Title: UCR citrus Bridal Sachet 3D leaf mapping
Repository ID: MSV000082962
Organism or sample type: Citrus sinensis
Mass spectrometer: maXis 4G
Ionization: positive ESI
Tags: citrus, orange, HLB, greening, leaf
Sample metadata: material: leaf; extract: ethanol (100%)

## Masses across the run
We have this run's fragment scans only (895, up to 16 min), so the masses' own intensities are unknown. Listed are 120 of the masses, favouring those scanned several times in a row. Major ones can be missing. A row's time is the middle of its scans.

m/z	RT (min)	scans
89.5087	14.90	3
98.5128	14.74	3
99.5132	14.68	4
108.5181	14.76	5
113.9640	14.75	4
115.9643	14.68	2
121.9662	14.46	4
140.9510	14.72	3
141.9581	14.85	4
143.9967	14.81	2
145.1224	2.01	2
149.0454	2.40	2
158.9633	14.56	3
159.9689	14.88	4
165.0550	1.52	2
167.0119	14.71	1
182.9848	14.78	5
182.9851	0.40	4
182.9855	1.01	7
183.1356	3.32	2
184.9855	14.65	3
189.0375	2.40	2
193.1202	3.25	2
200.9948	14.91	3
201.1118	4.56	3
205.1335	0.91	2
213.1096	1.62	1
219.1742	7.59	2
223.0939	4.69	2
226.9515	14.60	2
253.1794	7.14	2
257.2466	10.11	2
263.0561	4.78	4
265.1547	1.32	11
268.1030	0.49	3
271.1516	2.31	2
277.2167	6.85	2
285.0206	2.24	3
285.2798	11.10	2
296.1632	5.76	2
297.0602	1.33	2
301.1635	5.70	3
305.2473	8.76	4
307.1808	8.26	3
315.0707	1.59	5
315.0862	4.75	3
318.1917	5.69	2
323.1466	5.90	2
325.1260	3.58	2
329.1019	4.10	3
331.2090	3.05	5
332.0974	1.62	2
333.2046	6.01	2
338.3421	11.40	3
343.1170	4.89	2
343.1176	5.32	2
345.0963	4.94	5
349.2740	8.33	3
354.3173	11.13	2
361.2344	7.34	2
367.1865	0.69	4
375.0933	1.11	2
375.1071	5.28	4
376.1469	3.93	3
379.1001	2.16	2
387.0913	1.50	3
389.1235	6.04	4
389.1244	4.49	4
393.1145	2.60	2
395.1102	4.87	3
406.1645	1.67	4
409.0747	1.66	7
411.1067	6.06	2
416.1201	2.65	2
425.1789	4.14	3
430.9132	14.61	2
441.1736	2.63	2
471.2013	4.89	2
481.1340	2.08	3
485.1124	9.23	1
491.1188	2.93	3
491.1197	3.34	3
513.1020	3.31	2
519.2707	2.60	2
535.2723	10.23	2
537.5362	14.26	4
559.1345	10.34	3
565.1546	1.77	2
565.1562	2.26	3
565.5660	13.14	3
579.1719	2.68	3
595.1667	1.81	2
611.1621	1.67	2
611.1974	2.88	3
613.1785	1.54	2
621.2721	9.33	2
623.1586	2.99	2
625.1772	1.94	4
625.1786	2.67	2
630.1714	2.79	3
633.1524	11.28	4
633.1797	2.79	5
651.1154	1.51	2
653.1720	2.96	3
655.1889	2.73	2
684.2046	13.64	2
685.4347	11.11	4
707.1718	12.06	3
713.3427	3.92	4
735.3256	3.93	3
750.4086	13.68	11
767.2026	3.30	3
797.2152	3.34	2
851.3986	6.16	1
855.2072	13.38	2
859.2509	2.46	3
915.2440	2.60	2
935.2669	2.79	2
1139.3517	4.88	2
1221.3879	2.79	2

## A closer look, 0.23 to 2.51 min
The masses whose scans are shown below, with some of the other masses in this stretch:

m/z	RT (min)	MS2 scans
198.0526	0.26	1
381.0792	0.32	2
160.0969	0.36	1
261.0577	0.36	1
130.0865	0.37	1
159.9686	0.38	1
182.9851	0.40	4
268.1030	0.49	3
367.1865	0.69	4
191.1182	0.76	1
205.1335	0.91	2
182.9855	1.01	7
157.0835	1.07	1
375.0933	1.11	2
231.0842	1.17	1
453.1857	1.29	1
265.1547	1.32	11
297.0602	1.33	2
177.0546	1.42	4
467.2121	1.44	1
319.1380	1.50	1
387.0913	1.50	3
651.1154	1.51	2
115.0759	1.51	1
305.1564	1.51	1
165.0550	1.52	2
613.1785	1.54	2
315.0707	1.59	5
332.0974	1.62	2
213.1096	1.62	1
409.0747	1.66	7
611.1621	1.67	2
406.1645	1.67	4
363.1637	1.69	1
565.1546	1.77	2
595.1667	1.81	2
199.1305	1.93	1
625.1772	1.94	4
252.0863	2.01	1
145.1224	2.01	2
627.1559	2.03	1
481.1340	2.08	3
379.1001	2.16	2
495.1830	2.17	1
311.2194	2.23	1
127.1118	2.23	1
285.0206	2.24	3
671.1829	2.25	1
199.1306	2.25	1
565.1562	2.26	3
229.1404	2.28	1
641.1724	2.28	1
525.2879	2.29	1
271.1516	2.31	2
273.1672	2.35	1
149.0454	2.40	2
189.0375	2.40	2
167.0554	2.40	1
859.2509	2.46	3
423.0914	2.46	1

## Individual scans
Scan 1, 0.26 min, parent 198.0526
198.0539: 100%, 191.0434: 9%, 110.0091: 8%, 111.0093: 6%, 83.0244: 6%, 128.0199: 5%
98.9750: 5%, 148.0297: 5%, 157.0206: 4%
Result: Ion formula probably C7H13KNO3+. This ion alone may not settle the call.

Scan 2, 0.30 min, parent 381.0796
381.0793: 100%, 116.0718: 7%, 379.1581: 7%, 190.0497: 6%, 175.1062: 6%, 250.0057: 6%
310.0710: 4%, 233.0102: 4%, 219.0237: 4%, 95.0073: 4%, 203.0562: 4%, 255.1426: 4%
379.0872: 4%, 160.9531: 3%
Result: Ion formula probably C12H22KO11+. This ion alone may not settle the call.

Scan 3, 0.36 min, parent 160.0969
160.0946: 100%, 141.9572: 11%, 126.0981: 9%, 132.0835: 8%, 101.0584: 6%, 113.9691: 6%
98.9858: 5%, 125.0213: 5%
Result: Ion formula probably C7H14NO3+. A better scan would help confirm this.

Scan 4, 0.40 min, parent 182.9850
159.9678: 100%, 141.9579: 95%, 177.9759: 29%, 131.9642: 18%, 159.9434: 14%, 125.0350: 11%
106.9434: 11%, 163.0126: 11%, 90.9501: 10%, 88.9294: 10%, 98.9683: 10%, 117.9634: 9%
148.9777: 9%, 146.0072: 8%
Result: Reads as inorganic or metal-containing ion. A better scan would help confirm this.

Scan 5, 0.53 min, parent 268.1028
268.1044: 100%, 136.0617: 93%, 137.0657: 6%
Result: Ion formula probably C10H14N5O4+.
Fragment ions:
  m/z 136.0617 C5H6N5+
  m/z 268.1044 precursor

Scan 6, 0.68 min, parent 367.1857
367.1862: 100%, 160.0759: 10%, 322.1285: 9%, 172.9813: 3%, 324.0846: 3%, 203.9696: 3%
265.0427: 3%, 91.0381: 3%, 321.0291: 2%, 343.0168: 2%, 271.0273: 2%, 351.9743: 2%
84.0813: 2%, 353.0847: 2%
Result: Composition C18H27N2O6+; not identified further. A better scan would help confirm this.

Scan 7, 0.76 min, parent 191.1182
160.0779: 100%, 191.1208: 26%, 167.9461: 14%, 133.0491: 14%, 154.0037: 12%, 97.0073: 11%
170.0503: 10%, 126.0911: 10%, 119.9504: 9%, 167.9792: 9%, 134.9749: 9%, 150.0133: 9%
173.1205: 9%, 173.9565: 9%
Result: Composition C11H15N2O+; not identified further. A better scan would help confirm this. Much of the strong signal is not assigned to this ion.

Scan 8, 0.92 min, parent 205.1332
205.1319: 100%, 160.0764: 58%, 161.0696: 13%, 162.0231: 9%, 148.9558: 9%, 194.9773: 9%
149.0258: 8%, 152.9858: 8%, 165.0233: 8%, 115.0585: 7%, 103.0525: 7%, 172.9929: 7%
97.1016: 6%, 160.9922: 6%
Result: Ion formula probably C12H17N2O+.
Fragment ions:
  m/z 97.1016 C7H13+
  m/z 103.0525 C8H7+
  m/z 160.0764 C10H10NO+
  m/z 161.0696 C9H9N2O+
  m/z 205.1319 precursor

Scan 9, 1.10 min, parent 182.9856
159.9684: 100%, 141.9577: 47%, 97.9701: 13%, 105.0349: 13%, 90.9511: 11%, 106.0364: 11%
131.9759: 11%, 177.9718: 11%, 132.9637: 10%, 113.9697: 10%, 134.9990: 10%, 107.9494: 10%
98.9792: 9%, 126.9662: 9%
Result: Reads as inorganic or metal-containing ion. A better scan would help confirm this.

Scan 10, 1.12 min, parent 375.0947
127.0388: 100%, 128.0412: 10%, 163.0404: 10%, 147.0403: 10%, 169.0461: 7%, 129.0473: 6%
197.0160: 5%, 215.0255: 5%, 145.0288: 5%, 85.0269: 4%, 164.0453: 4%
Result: Likely formula C15H18O11 ([M+H]+, ion C15H19O11+). A better scan would help confirm this.
Candidates for C15H18O11 [M+H]+, with the chance of each:
  Cc1occc(=O)c1OC1OC(COC(=O)CC(=O)O)C(O)C(O)C1O (in silico), p=0.17
  other, p=0.83
Fragment ions:
  m/z 85.0269 C4H5O2+
  m/z 127.0388 C6H7O3+
  m/z 145.0288 C9H5O2+

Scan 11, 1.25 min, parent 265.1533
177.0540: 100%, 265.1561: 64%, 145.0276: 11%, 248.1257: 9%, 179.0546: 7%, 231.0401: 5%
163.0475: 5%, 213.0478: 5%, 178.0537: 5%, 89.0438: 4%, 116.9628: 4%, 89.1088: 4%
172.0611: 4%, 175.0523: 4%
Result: Likely Feruloylputrescine, COc1cc(C=CC(=O)NCCCCN)ccc1O or a close isomer (C14H20N2O3, [M+H]+).
Candidates for C14H20N2O3 [M+H]+, with the chance of each:
  Feruloylputrescine, COc1cc(C=CC(=O)NCCCCN)ccc1O, p=0.45
  COc1ccc(C=CC(=O)NCCCCN)cc1O, p=0.18
  other, p=0.37
Fragment ions:
  m/z 145.0276 C9H5O2+
  m/z 177.0540 C10H9O3+
  m/z 248.1257 C14H18NO3+
  m/z 265.1561 precursor

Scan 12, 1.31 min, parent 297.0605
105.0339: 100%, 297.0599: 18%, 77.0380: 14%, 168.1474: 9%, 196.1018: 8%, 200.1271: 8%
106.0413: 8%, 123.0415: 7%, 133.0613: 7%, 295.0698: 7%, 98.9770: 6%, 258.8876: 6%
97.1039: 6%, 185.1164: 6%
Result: Likely formula C13H12O8 ([M+H]+, ion C13H13O8+). A better scan would help confirm this.
Candidates for C13H12O8 [M+H]+, with the chance of each:
  2-(2-benzoyloxy-2-oxoethyl)-2-hydroxybutanedioic acid, O=C(O)CC(O)(CC(=O)OC(=O)c1ccccc1)C(=O)O, p=0.08
  2-benzoyloxypropane-1,2,3-tricarboxylic acid, O=C(O)CC(CC(=O)O)(OC(=O)c1ccccc1)C(=O)O, p=0.05
  other, p=0.87
Fragment ions:
  m/z 77.0380 C6H5+
  m/z 105.0339 C7H5O+
  m/z 297.0599 precursor

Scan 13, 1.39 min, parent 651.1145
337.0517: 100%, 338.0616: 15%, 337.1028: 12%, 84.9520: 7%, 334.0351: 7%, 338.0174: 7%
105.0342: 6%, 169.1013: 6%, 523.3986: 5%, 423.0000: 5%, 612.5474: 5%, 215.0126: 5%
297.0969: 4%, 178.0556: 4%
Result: Ion formula probably C26H28NaO18+. A better scan would help confirm this.
Fragment ions:
  m/z 105.0342 C7H5O+
  m/z 169.1013 C13H13+
  m/z 297.0969 C14H17O7+

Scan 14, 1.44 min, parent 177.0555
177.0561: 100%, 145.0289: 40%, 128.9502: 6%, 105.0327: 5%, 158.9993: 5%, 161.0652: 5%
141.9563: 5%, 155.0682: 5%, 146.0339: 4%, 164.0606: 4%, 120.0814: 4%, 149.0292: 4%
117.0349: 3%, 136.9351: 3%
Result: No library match. Ranked ion formulas (unconfirmed): C10H9O3+, score 0.55. If C10H9O3+: peaks explained: 145.0289 C9H5O2+, 105.0327 C7H5O+. Neutral losses: CH4O to 145.0289.

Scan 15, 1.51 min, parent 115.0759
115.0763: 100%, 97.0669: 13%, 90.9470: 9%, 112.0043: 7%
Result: Ion formula probably C6H11O2+.

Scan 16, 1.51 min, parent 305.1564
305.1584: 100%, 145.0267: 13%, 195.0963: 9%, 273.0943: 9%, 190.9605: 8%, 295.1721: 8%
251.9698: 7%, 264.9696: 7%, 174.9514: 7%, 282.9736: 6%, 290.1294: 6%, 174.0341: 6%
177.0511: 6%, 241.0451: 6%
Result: Ion formula probably C12H26NaO7+. This ion alone may not settle the call.

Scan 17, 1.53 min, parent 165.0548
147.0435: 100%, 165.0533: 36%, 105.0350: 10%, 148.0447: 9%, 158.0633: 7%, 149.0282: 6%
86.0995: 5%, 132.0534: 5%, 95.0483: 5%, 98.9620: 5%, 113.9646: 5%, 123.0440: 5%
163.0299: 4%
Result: Composition C9H9O3+; not identified further. A better scan would help confirm this.
Fragment ions:
  m/z 95.0483 C6H7O+
  m/z 123.0440 C7H7O2+
  m/z 147.0435 C9H7O2+
  m/z 165.0533 precursor

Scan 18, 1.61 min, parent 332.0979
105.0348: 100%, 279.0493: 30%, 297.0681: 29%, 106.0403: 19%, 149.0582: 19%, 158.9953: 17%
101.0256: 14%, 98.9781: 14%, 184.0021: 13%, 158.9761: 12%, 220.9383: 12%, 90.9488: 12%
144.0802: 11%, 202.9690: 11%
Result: Composition C13H18NO9+; not identified further. A better scan would help confirm this.

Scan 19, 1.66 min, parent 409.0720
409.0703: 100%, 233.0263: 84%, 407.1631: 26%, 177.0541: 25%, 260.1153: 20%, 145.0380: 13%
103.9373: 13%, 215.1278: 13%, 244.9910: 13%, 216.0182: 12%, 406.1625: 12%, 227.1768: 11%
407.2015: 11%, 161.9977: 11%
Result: Ion formula probably C16H18NaO11+. A better scan would help confirm this.

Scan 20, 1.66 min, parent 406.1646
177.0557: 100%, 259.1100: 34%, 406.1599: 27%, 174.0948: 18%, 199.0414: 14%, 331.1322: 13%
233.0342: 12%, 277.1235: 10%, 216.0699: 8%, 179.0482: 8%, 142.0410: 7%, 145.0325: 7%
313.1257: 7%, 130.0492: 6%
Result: Ion formula probably C24H24NO5+. A better scan would help confirm this.
Fragment ions:
  m/z 130.0492 C5H8NO3+
  m/z 177.0557 C10H9O3+
  m/z 179.0482 C13H7O+
  m/z 259.1100 C19H15O+
  m/z 277.1235 C19H17O2+
  m/z 331.1322 C22H19O3+
  m/z 406.1599 precursor

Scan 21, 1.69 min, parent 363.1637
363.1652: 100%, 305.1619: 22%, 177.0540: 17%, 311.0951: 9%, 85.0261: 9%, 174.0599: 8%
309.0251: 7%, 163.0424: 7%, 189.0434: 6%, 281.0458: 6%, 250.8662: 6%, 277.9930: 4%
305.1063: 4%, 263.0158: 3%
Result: Ion formula probably C15H24N4NaO5+. This ion alone may not settle the call.
Fragment ions:
  m/z 85.0261 C2H6NaO2+
  m/z 177.0540 C10H9O3+
  m/z 305.1619 C15H21N4O3+
  m/z 363.1652 precursor

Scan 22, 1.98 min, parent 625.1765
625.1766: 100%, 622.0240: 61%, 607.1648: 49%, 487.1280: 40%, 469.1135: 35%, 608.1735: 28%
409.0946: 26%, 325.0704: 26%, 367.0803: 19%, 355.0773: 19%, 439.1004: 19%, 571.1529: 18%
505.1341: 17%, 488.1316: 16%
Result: Composition C28H33O16+; not identified further.
Fragment ions:
  m/z 325.0704 C18H13O6+
  m/z 355.0773 C19H15O7+
  m/z 367.0803 C20H15O7+
  m/z 409.0946 C15H21O13+
  m/z 469.1135 C17H25O15+
  m/z 487.1280 C17H27O16+
  m/z 505.1341 C24H25O12+
  m/z 607.1648 C28H31O15+
  m/z 625.1766 precursor

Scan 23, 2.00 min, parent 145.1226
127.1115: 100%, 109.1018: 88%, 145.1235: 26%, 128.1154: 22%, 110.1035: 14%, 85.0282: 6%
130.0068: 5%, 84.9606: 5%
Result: Likely formula C8H16O2 ([M+H]+, ion C8H17O2+). A better scan would help confirm this.
Fragment ions:
  m/z 109.1018 C8H13+
  m/z 127.1115 C8H15O+

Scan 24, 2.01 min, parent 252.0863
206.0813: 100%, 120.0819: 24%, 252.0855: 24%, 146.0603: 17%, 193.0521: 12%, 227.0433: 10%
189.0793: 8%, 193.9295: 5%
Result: [M+H]+ of C12H13NO5; best candidate, uncertain: n-carboxyacetyl-d-phenylalanine, O=C(O)CC(=O)NC(Cc1ccccc1)C(=O)O.
Candidates for C12H13NO5 [M+H]+, with the chance of each:
  n-carboxyacetyl-d-phenylalanine, O=C(O)CC(=O)NC(Cc1ccccc1)C(=O)O, p=0.66
  other, p=0.34
Fragment ions:
  m/z 120.0819 C8H10N+
  m/z 146.0603 C9H8NO+
  m/z 206.0813 C11H12NO3+
  m/z 252.0855 precursor

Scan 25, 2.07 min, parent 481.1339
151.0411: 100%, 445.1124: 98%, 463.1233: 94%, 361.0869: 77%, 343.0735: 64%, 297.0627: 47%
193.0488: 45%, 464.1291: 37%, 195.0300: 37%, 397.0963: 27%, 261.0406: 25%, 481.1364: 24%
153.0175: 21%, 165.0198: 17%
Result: Ion formula probably C22H25O12+. This ion alone may not settle the call.
Fragment ions:
  m/z 153.0175 C7H5O4+
  m/z 193.0488 C10H9O4+
  m/z 195.0300 C9H7O5+
  m/z 261.0406 C13H9O6+
  m/z 361.0869 C18H17O8+
  m/z 445.1124 C22H21O10+
  m/z 463.1233 C22H23O11+
  m/z 481.1364 precursor

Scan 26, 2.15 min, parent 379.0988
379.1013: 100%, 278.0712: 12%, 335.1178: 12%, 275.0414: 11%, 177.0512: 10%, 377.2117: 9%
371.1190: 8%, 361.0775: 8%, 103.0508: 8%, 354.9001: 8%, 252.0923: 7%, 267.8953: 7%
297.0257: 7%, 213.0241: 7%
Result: Composition C16H20NaO9+; not identified further. This ion alone may not settle the call.

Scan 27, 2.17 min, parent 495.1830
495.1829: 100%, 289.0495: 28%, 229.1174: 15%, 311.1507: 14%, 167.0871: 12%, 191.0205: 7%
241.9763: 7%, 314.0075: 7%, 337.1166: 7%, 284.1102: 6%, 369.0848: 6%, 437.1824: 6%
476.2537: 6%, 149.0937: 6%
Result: Ion formula probably C24H31O11+. A better scan would help confirm this.

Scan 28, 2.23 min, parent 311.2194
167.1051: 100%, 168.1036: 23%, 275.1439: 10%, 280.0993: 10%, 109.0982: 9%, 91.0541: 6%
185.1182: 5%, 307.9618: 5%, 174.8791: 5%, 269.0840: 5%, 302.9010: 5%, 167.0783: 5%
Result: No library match. Ranked ion formulas (unconfirmed): C18H31O4+, score 0.13.

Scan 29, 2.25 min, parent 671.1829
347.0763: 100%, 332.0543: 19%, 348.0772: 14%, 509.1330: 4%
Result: Likely formula C29H34O18 ([M+H]+, ion C29H35O18+).
Candidates for C29H34O18 [M+H]+, with the chance of each:
  COc1cc(-c2oc3cc(O)c(OC)c(O)c3c(=O)c2OC2OC(COC3OC(CO)C(O)C(O)C3O)C(O)C(O)C2O)ccc1O, p=0.08
  Limocitrin 3-O-sophoroside, COc1cc(-c2oc3c(OC)c(O)cc(O)c3c(=O)c2OC2OC(CO)C(O)C(O)C2OC2OC(CO)C(O)C(O)C2O)ccc1O, p=0.03
  COc1cc(-c2oc3c(OC)c(O)cc(O)c3c(=O)c2OC2OC(COC3OC(CO)C(O)C(O)C3O)C(O)C(O)C2O)ccc1O (in silico), p=0.03
  other, p=0.86
Fragment ions:
  m/z 347.0763 C17H15O8+

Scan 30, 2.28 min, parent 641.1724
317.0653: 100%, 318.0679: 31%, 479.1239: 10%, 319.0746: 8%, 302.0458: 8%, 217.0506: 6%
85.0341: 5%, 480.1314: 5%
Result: Composition C28H33O17+; not identified further.
Fragment ions:
  m/z 217.0506 C12H9O4+
  m/z 317.0653 C16H13O7+

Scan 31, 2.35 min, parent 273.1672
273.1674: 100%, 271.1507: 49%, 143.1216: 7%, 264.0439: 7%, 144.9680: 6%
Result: Composition C12H26NaO5+; not identified further. This ion alone may not settle the call.

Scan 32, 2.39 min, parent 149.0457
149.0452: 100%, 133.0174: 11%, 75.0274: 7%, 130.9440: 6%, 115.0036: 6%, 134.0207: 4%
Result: Ion formula probably C5H9O5+. A better scan would help confirm this.

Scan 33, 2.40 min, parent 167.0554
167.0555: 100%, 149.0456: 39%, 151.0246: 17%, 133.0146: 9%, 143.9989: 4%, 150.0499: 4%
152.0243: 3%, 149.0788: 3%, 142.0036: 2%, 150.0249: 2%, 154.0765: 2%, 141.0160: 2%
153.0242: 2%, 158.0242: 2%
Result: Ion formula probably C5H11O6+. A better scan would help confirm this.

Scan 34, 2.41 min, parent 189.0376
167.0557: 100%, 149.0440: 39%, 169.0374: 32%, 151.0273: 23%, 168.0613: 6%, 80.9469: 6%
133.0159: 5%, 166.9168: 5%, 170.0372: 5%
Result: Reads as siloxane background ion.

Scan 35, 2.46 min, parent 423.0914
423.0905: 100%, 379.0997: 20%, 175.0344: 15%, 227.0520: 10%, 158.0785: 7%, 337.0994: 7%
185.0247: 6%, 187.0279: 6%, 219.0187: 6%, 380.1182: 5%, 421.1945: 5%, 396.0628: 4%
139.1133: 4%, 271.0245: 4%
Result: Ion formula probably C17H20NaO11+. A better scan would help confirm this.
Fragment ions:
  m/z 175.0344 C8H8NaO3+
  m/z 379.0997 C16H20NaO9+
  m/z 423.0905 precursor

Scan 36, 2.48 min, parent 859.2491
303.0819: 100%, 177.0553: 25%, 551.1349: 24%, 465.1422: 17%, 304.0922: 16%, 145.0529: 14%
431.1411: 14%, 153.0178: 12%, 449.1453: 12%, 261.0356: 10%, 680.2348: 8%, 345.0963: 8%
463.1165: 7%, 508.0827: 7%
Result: Likely formula C37H46O23 ([M+H]+, ion C37H47O23+). Class: Flavonoids.
Candidates for C37H46O23 [M+H]+, with the chance of each:
  COc1ccc(C2CC(=O)c3c(O)cc(OC4OC(COC5OC(C)C(O)C(O)C5O)C(O)C(O)C4OC4OC(COC(=O)CC(=O)O)C(O)C(O)C4O)cc3O2)cc1O (in silico), p=0.13
  other, p=0.87
Fragment ions:
  m/z 153.0178 C7H5O4+
  m/z 177.0553 C10H9O3+
  m/z 345.0963 C18H17O7+
  m/z 463.1165 C29H19O6+
  m/z 465.1422 C15H29O16+
  m/z 551.1349 C25H27O14+

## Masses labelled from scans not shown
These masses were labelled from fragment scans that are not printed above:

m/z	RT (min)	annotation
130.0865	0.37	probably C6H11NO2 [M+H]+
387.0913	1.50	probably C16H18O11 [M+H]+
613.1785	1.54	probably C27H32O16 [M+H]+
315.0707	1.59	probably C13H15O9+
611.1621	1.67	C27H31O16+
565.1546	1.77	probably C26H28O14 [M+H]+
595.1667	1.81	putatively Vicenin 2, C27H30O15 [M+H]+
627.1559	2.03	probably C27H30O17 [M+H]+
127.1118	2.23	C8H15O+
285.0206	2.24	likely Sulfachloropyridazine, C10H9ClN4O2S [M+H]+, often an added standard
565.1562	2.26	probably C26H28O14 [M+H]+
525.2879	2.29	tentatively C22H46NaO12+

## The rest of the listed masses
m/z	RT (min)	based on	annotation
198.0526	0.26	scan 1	tentatively C7H13KNO3+
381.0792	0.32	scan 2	tentatively C12H22KO11+
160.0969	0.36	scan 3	tentatively C7H14NO3+
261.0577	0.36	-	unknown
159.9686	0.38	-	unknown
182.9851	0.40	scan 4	probably an inorganic or metal-containing ion
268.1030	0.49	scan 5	tentatively C10H14N5O4+
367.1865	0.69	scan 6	probably C18H27N2O6+
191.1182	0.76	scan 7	probably C11H15N2O+ (the spectrum may be mixed)
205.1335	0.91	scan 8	tentatively C12H17N2O+
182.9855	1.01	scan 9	probably an inorganic or metal-containing ion
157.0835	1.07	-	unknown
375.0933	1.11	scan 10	probably C15H18O11 [M+H]+
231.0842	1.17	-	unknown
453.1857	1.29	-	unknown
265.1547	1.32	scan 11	likely Feruloylputrescine or an isomer, C14H20N2O3 [M+H]+
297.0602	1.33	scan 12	probably C13H12O8 [M+H]+
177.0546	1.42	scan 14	unknown
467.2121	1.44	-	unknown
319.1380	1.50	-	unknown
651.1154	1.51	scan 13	tentatively C26H28NaO18+
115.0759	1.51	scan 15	tentatively C6H11O2+
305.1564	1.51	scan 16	tentatively C12H26NaO7+
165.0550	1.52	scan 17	probably C9H9O3+
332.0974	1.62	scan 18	probably C13H18NO9+
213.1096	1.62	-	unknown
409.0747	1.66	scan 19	tentatively C16H18NaO11+
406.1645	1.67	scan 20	tentatively C24H24NO5+
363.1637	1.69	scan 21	tentatively C15H24N4NaO5+
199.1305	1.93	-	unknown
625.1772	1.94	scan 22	C28H33O16+
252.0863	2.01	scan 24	tentatively n-carboxyacetyl-d-phenylalanine, C12H13NO5 [M+H]+
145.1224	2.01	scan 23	probably C8H16O2 [M+H]+
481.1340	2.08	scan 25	tentatively C22H25O12+
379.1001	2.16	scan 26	probably C16H20NaO9+
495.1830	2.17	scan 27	tentatively C24H31O11+
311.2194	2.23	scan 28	unknown
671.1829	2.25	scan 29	probably C29H34O18 [M+H]+
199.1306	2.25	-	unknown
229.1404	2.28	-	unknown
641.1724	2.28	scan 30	C28H33O17+
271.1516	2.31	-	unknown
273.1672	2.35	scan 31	probably C12H26NaO5+
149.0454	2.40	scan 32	tentatively C5H9O5+
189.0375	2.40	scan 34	probably a siloxane background ion
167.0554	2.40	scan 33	tentatively C5H11O6+
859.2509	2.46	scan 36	probably C37H46O23 [M+H]+
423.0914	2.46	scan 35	tentatively C17H20NaO11+